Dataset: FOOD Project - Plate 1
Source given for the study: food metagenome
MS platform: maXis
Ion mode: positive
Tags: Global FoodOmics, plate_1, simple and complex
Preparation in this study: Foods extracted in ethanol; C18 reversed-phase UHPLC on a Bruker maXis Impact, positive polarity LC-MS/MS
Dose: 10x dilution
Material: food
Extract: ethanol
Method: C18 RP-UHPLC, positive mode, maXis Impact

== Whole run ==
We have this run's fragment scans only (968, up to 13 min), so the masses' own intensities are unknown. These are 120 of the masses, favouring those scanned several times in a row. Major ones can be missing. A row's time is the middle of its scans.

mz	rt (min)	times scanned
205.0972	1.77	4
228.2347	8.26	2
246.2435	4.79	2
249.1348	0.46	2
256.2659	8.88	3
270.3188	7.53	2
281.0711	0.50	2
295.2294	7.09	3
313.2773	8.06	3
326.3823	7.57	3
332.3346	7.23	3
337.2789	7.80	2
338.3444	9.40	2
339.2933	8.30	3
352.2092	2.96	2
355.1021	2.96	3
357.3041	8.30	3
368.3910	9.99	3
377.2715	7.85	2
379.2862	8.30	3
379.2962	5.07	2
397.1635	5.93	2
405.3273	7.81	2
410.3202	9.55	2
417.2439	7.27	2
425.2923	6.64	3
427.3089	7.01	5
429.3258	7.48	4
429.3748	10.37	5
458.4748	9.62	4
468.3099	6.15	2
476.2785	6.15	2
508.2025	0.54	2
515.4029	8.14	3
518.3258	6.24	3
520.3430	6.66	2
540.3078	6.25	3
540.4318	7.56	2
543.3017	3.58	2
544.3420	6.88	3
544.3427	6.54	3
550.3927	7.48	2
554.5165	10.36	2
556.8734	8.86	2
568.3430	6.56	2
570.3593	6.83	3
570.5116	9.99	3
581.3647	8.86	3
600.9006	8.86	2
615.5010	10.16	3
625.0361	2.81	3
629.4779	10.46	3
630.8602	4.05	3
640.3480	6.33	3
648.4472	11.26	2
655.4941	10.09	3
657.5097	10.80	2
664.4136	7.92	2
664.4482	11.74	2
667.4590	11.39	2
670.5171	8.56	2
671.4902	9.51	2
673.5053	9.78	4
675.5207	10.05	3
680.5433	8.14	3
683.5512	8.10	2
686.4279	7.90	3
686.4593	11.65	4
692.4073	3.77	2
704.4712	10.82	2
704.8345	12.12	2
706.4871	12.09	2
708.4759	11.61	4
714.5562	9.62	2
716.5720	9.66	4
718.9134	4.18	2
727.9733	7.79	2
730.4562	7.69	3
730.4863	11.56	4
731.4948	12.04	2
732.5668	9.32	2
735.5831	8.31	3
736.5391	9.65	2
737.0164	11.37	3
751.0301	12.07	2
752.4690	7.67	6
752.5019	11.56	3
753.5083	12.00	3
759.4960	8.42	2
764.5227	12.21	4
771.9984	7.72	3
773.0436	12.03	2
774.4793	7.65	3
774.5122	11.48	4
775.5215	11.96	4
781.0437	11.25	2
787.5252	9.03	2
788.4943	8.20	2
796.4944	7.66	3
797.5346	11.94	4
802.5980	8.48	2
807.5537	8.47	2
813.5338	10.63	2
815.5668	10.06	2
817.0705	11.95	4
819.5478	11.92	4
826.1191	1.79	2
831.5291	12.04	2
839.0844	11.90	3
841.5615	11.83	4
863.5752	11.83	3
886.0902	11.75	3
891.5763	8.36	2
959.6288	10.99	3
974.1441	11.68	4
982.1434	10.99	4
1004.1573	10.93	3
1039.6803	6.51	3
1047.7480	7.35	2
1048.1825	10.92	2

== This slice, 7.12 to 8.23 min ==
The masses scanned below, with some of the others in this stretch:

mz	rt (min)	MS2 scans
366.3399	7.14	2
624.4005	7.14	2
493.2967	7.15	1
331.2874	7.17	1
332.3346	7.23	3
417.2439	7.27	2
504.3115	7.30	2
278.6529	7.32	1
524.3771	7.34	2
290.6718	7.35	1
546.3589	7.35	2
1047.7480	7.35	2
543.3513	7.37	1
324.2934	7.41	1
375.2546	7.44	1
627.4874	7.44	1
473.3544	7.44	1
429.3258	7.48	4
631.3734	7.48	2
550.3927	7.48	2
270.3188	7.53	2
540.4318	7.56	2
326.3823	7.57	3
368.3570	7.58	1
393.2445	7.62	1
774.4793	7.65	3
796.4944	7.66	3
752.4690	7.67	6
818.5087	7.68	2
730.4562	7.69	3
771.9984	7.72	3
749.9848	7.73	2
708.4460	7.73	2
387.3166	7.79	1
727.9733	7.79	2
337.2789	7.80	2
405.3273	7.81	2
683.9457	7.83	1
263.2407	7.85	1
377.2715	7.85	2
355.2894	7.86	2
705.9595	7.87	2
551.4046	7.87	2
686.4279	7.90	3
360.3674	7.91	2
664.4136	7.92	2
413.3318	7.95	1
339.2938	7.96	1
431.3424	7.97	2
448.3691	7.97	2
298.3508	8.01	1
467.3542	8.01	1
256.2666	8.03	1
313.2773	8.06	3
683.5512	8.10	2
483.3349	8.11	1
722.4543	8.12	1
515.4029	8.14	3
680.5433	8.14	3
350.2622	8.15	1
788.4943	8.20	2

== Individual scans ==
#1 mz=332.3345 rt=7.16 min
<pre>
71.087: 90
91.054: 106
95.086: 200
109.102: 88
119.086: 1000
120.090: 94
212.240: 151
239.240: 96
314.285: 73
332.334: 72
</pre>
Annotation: Likely Benzyl-dimethyl-tetradecylammonium, CCCCCCCCCCCCCC[N+](C)(C)Cc1ccccc1 or a close isomer (C23H42N, [M]+). A better scan would help confirm this. (p = 0.90).
Fragment ions:
91.054: C7H7+
95.086: C7H11+
109.102: C8H13+
119.086: C9H11+
332.334: C23H42N+ precursor

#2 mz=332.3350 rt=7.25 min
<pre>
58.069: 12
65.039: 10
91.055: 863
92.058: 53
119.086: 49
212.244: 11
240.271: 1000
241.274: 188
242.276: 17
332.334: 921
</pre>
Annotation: Tentatively Benzyl-dimethyl-tetradecylammonium, CCCCCCCCCCCCCC[N+](C)(C)Cc1ccccc1 or a related isomer (C23H42N, [M]+). (p = 0.64).
Fragment ions:
91.055: C7H7+
119.086: C9H11+
240.271: C16H34N+ loss of C7H8
332.334: C23H42N+ precursor
Candidates, with the chance of each:
Benzyl-dimethyl-tetradecylammonium, CCCCCCCCCCCCCC[N+](C)(C)Cc1ccccc1 as [M]+: 36%
N-benzylhexadecan-1-amine, CCCCCCCCCCCCCCCCNCc1ccccc1 as [M+H]+: 3%
other: 61%

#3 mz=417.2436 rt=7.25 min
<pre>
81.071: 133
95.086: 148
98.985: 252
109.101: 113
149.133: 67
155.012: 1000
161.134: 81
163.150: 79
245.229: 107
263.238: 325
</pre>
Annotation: By mass alone: 163.150 C12H19+, 149.133 C11H17+, 95.086 C7H11+, 81.071 C6H9+.

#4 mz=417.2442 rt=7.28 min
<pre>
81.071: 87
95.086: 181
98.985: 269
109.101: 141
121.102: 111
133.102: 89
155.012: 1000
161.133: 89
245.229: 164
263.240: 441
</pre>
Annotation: By mass alone: 121.102 C9H13+, 95.086 C7H11+, 81.071 C6H9+.

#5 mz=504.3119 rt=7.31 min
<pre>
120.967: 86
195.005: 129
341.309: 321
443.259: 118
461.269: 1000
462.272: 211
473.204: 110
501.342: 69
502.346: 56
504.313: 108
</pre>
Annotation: Probably LPE 18:0, C23H48NO7P, as [M+Na]+. A better scan would help confirm this. (p = 0.70).
Fragment ions:
120.967: C2H2O4P+
461.269: C21H43NaO7P+ loss of C2H5N

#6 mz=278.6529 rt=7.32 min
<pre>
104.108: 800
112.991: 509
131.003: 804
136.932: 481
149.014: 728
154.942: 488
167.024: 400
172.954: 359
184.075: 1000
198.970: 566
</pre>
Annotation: No confident match or formula.

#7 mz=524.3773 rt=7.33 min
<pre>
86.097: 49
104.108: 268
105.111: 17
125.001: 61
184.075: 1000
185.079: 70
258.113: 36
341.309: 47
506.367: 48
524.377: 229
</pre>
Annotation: Composition C26H55NO7P+; not identified further. A better scan would help confirm this. (p = 0.96).
Fragment ions:
86.097: C5H12N+
104.108: C5H14NO+
125.001: C2H6O4P+

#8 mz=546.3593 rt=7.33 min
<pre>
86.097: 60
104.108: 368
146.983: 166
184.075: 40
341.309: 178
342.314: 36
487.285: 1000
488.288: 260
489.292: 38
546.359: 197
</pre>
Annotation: A weak lead: LPC 18:0, C26H54NO7P, [M+Na]+.

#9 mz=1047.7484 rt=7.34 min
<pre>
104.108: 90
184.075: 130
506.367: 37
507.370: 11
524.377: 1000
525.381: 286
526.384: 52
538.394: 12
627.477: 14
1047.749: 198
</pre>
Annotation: Appears at about the same time as scan 8, and the two masses fit one molecule, C26H54NO7P, as [M+Na]+ there and [2M+H]+ here. So this ion is probably C52H109N2O14P2+.

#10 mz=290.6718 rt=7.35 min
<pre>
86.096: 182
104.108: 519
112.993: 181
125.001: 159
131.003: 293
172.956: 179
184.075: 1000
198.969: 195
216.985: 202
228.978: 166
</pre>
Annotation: By mass alone: 86.096 C5H12N+.

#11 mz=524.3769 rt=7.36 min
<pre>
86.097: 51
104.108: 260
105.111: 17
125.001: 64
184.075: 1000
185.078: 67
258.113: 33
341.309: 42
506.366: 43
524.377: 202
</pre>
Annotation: Elutes with scan 8, and the two masses fit one molecule, C26H54NO7P, as [M+Na]+ there and [M+H]+ here. The ion is then C26H55NO7P+.
Fragment ions:
86.097: C5H12N+
104.108: C5H14NO+
125.001: C2H6O4P+
506.366: C26H53NO6P+ loss of H2O
524.377: C26H55NO7P+ precursor

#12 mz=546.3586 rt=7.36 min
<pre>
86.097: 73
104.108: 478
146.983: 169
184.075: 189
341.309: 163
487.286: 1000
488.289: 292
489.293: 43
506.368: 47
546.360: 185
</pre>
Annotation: A weak lead: LPC 18:0, C26H54NO7P, [M+Na]+.

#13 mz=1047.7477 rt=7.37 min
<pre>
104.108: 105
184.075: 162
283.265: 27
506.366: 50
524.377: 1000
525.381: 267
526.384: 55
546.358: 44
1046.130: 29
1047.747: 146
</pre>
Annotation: Appears at about the same time as scan 8, and together they fit one molecule, C26H54NO7P, as [M+Na]+ there and [2M+H]+ here. So this ion is probably C52H109N2O14P2+.

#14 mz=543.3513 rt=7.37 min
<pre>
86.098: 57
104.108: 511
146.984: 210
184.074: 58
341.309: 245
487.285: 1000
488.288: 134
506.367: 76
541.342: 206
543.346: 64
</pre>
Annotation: Neutral losses: C4H8 to 487.285. By mass alone: 104.108 C5H14NO+, 86.098 C5H12N+.

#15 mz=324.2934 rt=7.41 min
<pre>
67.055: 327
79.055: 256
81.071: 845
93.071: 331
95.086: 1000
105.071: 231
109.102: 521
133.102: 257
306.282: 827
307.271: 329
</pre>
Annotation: C20H38NO2+; most likely C20H37NO2 as [M+H]+. No structure assigned. (p = 0.98).
Fragment ions:
67.055: C5H7+
79.055: C6H7+
81.071: C6H9+
93.071: C7H9+
95.086: C7H11+
105.071: C8H9+
109.102: C8H13+
133.102: C10H13+
306.282: C20H36NO+ loss of H2O

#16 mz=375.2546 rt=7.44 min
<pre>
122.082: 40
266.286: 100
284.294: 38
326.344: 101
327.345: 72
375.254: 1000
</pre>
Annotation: Best ion formula, uncertain: C21H36NaO4+. This ion alone may not settle the call.

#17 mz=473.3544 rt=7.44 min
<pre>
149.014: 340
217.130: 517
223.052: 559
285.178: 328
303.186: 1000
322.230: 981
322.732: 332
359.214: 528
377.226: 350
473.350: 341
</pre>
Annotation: No annotation.

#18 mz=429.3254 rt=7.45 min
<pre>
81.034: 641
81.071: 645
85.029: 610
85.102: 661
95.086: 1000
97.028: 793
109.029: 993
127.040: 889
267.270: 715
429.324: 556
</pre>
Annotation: Composition C24H45O6+; not identified further. A better scan would help confirm this. (p = 0.97).
Fragment ions:
81.034: C5H5O+
81.071: C6H9+
85.029: C4H5O2+
85.102: C6H13+
95.086: C7H11+
97.028: C5H5O2+
109.029: C6H5O2+
127.040: C6H7O3+
267.270: C18H35O+
429.324: C24H45O6+ precursor

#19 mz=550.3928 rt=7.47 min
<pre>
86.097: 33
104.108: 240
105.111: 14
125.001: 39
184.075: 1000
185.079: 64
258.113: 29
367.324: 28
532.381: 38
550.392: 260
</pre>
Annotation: [M+H]+ of LPC 20:1, C28H56NO7P. A better scan would help confirm this. (p = 0.91).
Fragment ions:
104.108: C5H14NO+
550.392: C28H57NO7P+ precursor

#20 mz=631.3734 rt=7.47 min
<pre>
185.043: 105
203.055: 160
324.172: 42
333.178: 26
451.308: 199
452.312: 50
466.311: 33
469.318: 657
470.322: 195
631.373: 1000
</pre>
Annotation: C30H56NaO12+; most likely C30H56O12 as [M+Na]+. No structure assigned. A better scan would help confirm this. (p = 0.90).
Candidates for C30H56O12 [M+Na]+, with the chance of each:
CCCCCCCCCCCCCCCCCC(=O)OCC1(OC2OC(CO)C(O)C(O)C2O)OC(CO)C(O)C1O: 6%
CCCCCCCCCCCCCCCCCC(=O)OCC1OC(OC2(CO)OC(CO)C(O)C2O)C(O)C(O)C1O: 5%
CCCCCCCCCCCCCCCCCC(=O)OCC1OC(OC2OC(CO)C(O)C(O)C2O)C(O)C(O)C1O: 4%
CCCCCCCCCCCCCCCCCC(=O)OC1C(O)C(CO)OC1(CO)OC1OC(CO)C(O)C(O)C1O: 4%
other: 81%

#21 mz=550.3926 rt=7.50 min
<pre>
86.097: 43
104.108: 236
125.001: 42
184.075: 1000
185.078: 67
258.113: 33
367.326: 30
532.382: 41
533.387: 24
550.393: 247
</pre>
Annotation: [M+H]+ of LPC 20:1, C28H56NO7P. A better scan would help confirm this. (p = 0.92).
Fragment ions:
86.097: C5H12N+
104.108: C5H14NO+
125.001: C2H6O4P+
532.382: C28H55NO6P+ loss of H2O
550.393: C28H57NO7P+ precursor

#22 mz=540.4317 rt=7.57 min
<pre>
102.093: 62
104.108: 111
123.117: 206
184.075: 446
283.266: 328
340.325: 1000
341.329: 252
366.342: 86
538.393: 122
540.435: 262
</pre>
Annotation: By mass alone: 123.117 C9H15+, 104.108 C5H14NO+, 102.093 C5H12NO+.

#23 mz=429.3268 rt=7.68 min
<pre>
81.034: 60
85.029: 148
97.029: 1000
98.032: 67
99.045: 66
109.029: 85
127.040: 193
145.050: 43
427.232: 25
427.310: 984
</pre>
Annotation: Best ion formula, uncertain: C24H45O6+. A better scan would help confirm this. (p = 0.81).
Fragment ions:
81.034: C5H5O+
85.029: C4H5O2+
97.029: C5H5O2+
99.045: C5H7O2+
109.029: C6H5O2+
127.040: C6H7O3+
145.050: C6H9O4+

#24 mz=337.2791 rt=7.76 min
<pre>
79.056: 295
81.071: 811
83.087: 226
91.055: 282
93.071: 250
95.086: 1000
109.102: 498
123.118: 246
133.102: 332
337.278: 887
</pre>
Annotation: By mass alone: 123.118 C9H15+, 109.102 C8H13+, 95.086 C7H11+, 93.071 C7H9+, 83.087 C6H11+, 81.071 C6H9+, 79.056 C6H7+.

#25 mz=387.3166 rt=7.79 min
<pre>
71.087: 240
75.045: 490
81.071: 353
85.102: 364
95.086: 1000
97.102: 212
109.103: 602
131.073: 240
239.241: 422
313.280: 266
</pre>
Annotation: C22H43O5+; most likely C22H42O5 as [M+H]+. No structure assigned. (p = 0.72).
Fragment ions:
71.087: C5H11+
75.045: C3H7O2+
81.071: C6H9+
85.102: C6H13+
95.086: C7H11+
97.102: C7H13+
Candidates for C22H44O6 [M+H-H2O]+, with the chance of each:
[3-(2,3-dihydroxypropoxy)-2-hydroxypropyl] hexadecanoate, CCCCCCCCCCCCCCCC(=O)OCC(O)COCC(O)CO: 5%
other: 95%

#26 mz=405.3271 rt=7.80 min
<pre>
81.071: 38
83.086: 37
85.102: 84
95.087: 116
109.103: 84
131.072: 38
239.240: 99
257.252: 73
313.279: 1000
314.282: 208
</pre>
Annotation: Best ion formula, uncertain: C22H45O6+. This ion alone may not settle the call. Some main peaks are unassigned, so the spectrum may be mixed.

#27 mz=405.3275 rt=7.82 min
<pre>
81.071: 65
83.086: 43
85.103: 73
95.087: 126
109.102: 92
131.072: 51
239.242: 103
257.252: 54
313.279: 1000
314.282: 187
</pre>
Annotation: By mass alone: 109.102 C8H13+, 95.087 C7H11+, 85.103 C6H13+, 81.071 C6H9+.

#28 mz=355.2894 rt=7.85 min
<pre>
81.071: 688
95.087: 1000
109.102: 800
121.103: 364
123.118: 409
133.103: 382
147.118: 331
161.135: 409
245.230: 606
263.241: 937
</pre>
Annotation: C21H39O4+; most likely C21H38O4 as [M+H]+. No structure assigned. (p = 0.96).
Fragment ions:
81.071: C6H9+
95.087: C7H11+
109.102: C8H13+
121.103: C9H13+
123.118: C9H15+
133.103: C10H13+
147.118: C11H15+

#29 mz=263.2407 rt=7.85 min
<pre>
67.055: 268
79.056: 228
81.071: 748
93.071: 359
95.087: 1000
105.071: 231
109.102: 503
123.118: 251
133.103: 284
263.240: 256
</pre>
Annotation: Composition C18H31O+; not identified further. (p = 1.00). Class: Fatty Acyls.
Fragment ions:
67.055: C5H7+
79.056: C6H7+
81.071: C6H9+
93.071: C7H9+
95.087: C7H11+
105.071: C8H9+
109.102: C8H13+
123.118: C9H15+
133.103: C10H13+

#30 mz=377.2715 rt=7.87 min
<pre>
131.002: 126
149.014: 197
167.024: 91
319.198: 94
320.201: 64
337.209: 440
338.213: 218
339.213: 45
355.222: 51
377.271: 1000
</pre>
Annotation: Appears at about the same time as scan 28, and together they fit one molecule, C21H38O4, as [M+H]+ there and [M+Na]+ here. Without that clue: Not annotated.

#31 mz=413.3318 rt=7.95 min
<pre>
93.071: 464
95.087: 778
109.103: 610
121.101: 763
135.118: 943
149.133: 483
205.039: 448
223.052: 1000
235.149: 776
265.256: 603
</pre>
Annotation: By mass alone: 149.133 C11H17+, 135.118 C10H15+, 109.103 C8H13+, 95.087 C7H11+, 93.071 C7H9+.

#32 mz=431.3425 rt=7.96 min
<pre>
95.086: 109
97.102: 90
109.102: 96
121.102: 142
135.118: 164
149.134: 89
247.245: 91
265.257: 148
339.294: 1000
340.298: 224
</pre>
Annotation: By mass alone: 135.118 C10H15+, 121.102 C9H13+, 109.102 C8H13+, 97.102 C7H13+, 95.086 C7H11+.

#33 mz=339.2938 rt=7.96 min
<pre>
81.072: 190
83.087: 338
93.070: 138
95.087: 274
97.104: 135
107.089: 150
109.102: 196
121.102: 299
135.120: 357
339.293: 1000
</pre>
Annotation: Composition C21H39O3+; not identified further. (p = 1.00). Class: Glycerolipids.
Fragment ions:
81.072: C6H9+
83.087: C6H11+
93.070: C7H9+
95.087: C7H11+
109.102: C8H13+
121.102: C9H13+
339.293: C21H39O3+ precursor

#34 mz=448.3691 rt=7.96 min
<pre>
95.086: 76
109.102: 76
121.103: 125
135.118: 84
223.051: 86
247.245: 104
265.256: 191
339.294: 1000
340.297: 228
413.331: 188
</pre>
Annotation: Neutral losses: H2O + NH3 to 413.331. By mass alone: 135.118 C10H15+, 121.103 C9H13+, 109.102 C8H13+.

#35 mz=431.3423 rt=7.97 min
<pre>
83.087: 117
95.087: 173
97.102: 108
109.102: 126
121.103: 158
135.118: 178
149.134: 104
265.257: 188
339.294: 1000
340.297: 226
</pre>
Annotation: Tentative formulas, best first: C30H43N2+ 0.69; C25H43N4O2+ 0.24. If right, neutral C30H42N2, [M+H]+. Under C30H43N2+: fragments: 149.134 C11H17+, 135.118 C10H15+, 121.103 C9H13+, 109.102 C8H13+, 97.102 C7H13+, 95.087 C7H11+, 83.087 C6H11+.

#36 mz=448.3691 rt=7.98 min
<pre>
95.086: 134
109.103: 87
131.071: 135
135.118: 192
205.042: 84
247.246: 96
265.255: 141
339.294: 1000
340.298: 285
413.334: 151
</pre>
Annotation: Neutral losses: H2O + NH3 to 413.334. By mass alone: 135.118 C10H15+, 109.103 C8H13+, 95.086 C7H11+.

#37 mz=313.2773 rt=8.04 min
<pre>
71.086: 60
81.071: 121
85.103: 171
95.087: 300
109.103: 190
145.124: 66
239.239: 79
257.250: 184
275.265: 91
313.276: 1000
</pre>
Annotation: Best ion formula, uncertain: C19H37O3+. A better scan would help confirm this. (p = 0.68).
Fragment ions:
71.086: C5H11+
81.071: C6H9+
95.087: C7H11+
145.124: C8H17O2+
239.239: C16H31O+ loss of C3H6O2
257.250: C16H33O2+ loss of C3H4O
313.276: C19H37O3+ precursor

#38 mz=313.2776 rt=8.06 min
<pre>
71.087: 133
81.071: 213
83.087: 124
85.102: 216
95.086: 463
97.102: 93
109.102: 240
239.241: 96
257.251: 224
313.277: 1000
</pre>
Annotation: Best ion formula, uncertain: C19H37O3+. A better scan would help confirm this. (p = 0.83).
Fragment ions:
71.087: C5H11+
81.071: C6H9+
83.087: C6H11+
85.102: C6H13+
95.086: C7H11+
97.102: C7H13+
109.102: C8H13+
313.277: C19H37O3+ precursor

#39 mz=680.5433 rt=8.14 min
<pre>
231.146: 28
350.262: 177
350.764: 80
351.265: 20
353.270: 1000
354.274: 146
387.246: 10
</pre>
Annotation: Tentative formulas, best first: C40H74NO7+ 0.15; C35H74N3O9+ 0.10.

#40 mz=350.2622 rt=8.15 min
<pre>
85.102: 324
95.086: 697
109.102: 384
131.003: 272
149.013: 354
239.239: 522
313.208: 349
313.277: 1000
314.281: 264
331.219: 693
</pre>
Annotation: By mass alone: 109.102 C8H13+, 95.086 C7H11+, 85.102 C6H13+.

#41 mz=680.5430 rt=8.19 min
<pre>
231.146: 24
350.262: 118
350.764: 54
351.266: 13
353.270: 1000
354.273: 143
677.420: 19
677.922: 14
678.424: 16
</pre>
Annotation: Tentative formulas, best first: C40H74NO7+ 0.08.

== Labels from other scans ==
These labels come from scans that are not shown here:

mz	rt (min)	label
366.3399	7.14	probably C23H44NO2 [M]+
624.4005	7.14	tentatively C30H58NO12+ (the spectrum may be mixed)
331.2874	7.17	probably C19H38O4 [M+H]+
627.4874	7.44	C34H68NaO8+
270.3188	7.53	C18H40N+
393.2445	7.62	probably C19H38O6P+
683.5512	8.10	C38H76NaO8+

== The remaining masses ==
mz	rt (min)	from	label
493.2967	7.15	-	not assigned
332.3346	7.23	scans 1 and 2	likely Benzyl-dimethyl-tetradecylammonium or an isomer, C23H42N [M]+, usually a lab contaminant
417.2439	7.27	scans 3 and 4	not assigned
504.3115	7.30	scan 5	likely LPE 18:0, C23H48NO7P [M+Na]+
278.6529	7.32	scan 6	not assigned
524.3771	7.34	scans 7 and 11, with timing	probably [M+H]+ of the molecule that gives 546.3589 (tentatively LPC 18:0)
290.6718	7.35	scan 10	not assigned
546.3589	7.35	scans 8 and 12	tentatively LPC 18:0, C26H54NO7P [M+Na]+
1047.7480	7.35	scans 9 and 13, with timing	probably [2M+H]+ of the molecule that gives 546.3589 (tentatively LPC 18:0)
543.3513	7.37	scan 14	not assigned
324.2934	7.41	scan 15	probably C20H37NO2 [M+H]+
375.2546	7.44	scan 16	tentatively C21H36NaO4+
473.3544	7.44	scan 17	not assigned
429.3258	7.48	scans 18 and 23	probably C24H45O6+
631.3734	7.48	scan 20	probably C30H56O12 [M+Na]+
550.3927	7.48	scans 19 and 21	likely LPC 20:1, C28H56NO7P [M+H]+
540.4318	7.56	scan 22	not assigned
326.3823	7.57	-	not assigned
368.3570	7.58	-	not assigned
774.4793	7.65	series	probably an ethoxylated polymer, one of a series with steps of C2H4O
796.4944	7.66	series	probably an ethoxylated polymer, one of a series with steps of C2H4O
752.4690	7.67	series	probably an ethoxylated polymer, one of a series with steps of C2H4O
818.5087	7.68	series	probably an ethoxylated polymer, one of a series with steps of C2H4O
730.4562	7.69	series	probably an ethoxylated polymer, one of a series with steps of C2H4O
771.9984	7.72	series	probably an ethoxylated polymer, one of a series with steps of C2H4O
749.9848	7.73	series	probably an ethoxylated polymer, one of a series with steps of C2H4O
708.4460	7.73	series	probably an ethoxylated polymer, one of a series with steps of C2H4O
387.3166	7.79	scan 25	probably C22H42O5 [M+H]+
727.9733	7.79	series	probably an ethoxylated polymer, one of a series with steps of C2H4O
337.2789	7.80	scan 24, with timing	probably [M+H-H2O]+ of the molecule that gives 355.2894 (C21H38O4)
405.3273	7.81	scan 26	tentatively C22H45O6+ (the spectrum may be mixed)
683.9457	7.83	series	probably an ethoxylated polymer, one of a series with steps of C2H4O
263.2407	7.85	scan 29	C18H31O+
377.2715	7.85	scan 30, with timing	probably [M+Na]+ of the molecule that gives 355.2894 (C21H38O4)
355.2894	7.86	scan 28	probably C21H38O4 [M+H]+
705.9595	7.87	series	probably an ethoxylated polymer, one of a series with steps of C2H4O
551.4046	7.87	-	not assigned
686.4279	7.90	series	probably an ethoxylated polymer, one of a series with steps of C2H4O
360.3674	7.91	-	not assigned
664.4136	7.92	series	probably an ethoxylated polymer, one of a series with steps of C2H4O
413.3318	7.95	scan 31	not assigned
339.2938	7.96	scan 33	C21H39O3+
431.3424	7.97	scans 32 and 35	not assigned
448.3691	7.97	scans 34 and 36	not assigned
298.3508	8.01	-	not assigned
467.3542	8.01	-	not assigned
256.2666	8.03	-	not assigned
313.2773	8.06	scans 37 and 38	tentatively C19H37O3+
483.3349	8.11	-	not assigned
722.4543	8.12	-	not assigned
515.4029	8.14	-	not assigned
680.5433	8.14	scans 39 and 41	not assigned
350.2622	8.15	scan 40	not assigned
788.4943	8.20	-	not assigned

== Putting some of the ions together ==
- At 7.35 min, 3 masses probably come from one molecule, tentatively LPC 18:0 (C26H54NO7P): 546.3589 [M+Na]+, 524.3771 [M+H]+ and 1047.7480 [2M+H]+.
- At 7.86 min, 3 masses probably come from one molecule, C21H38O4: 355.2894 [M+H]+, 377.2715 [M+Na]+ and 337.2789 [M+H-H2O]+.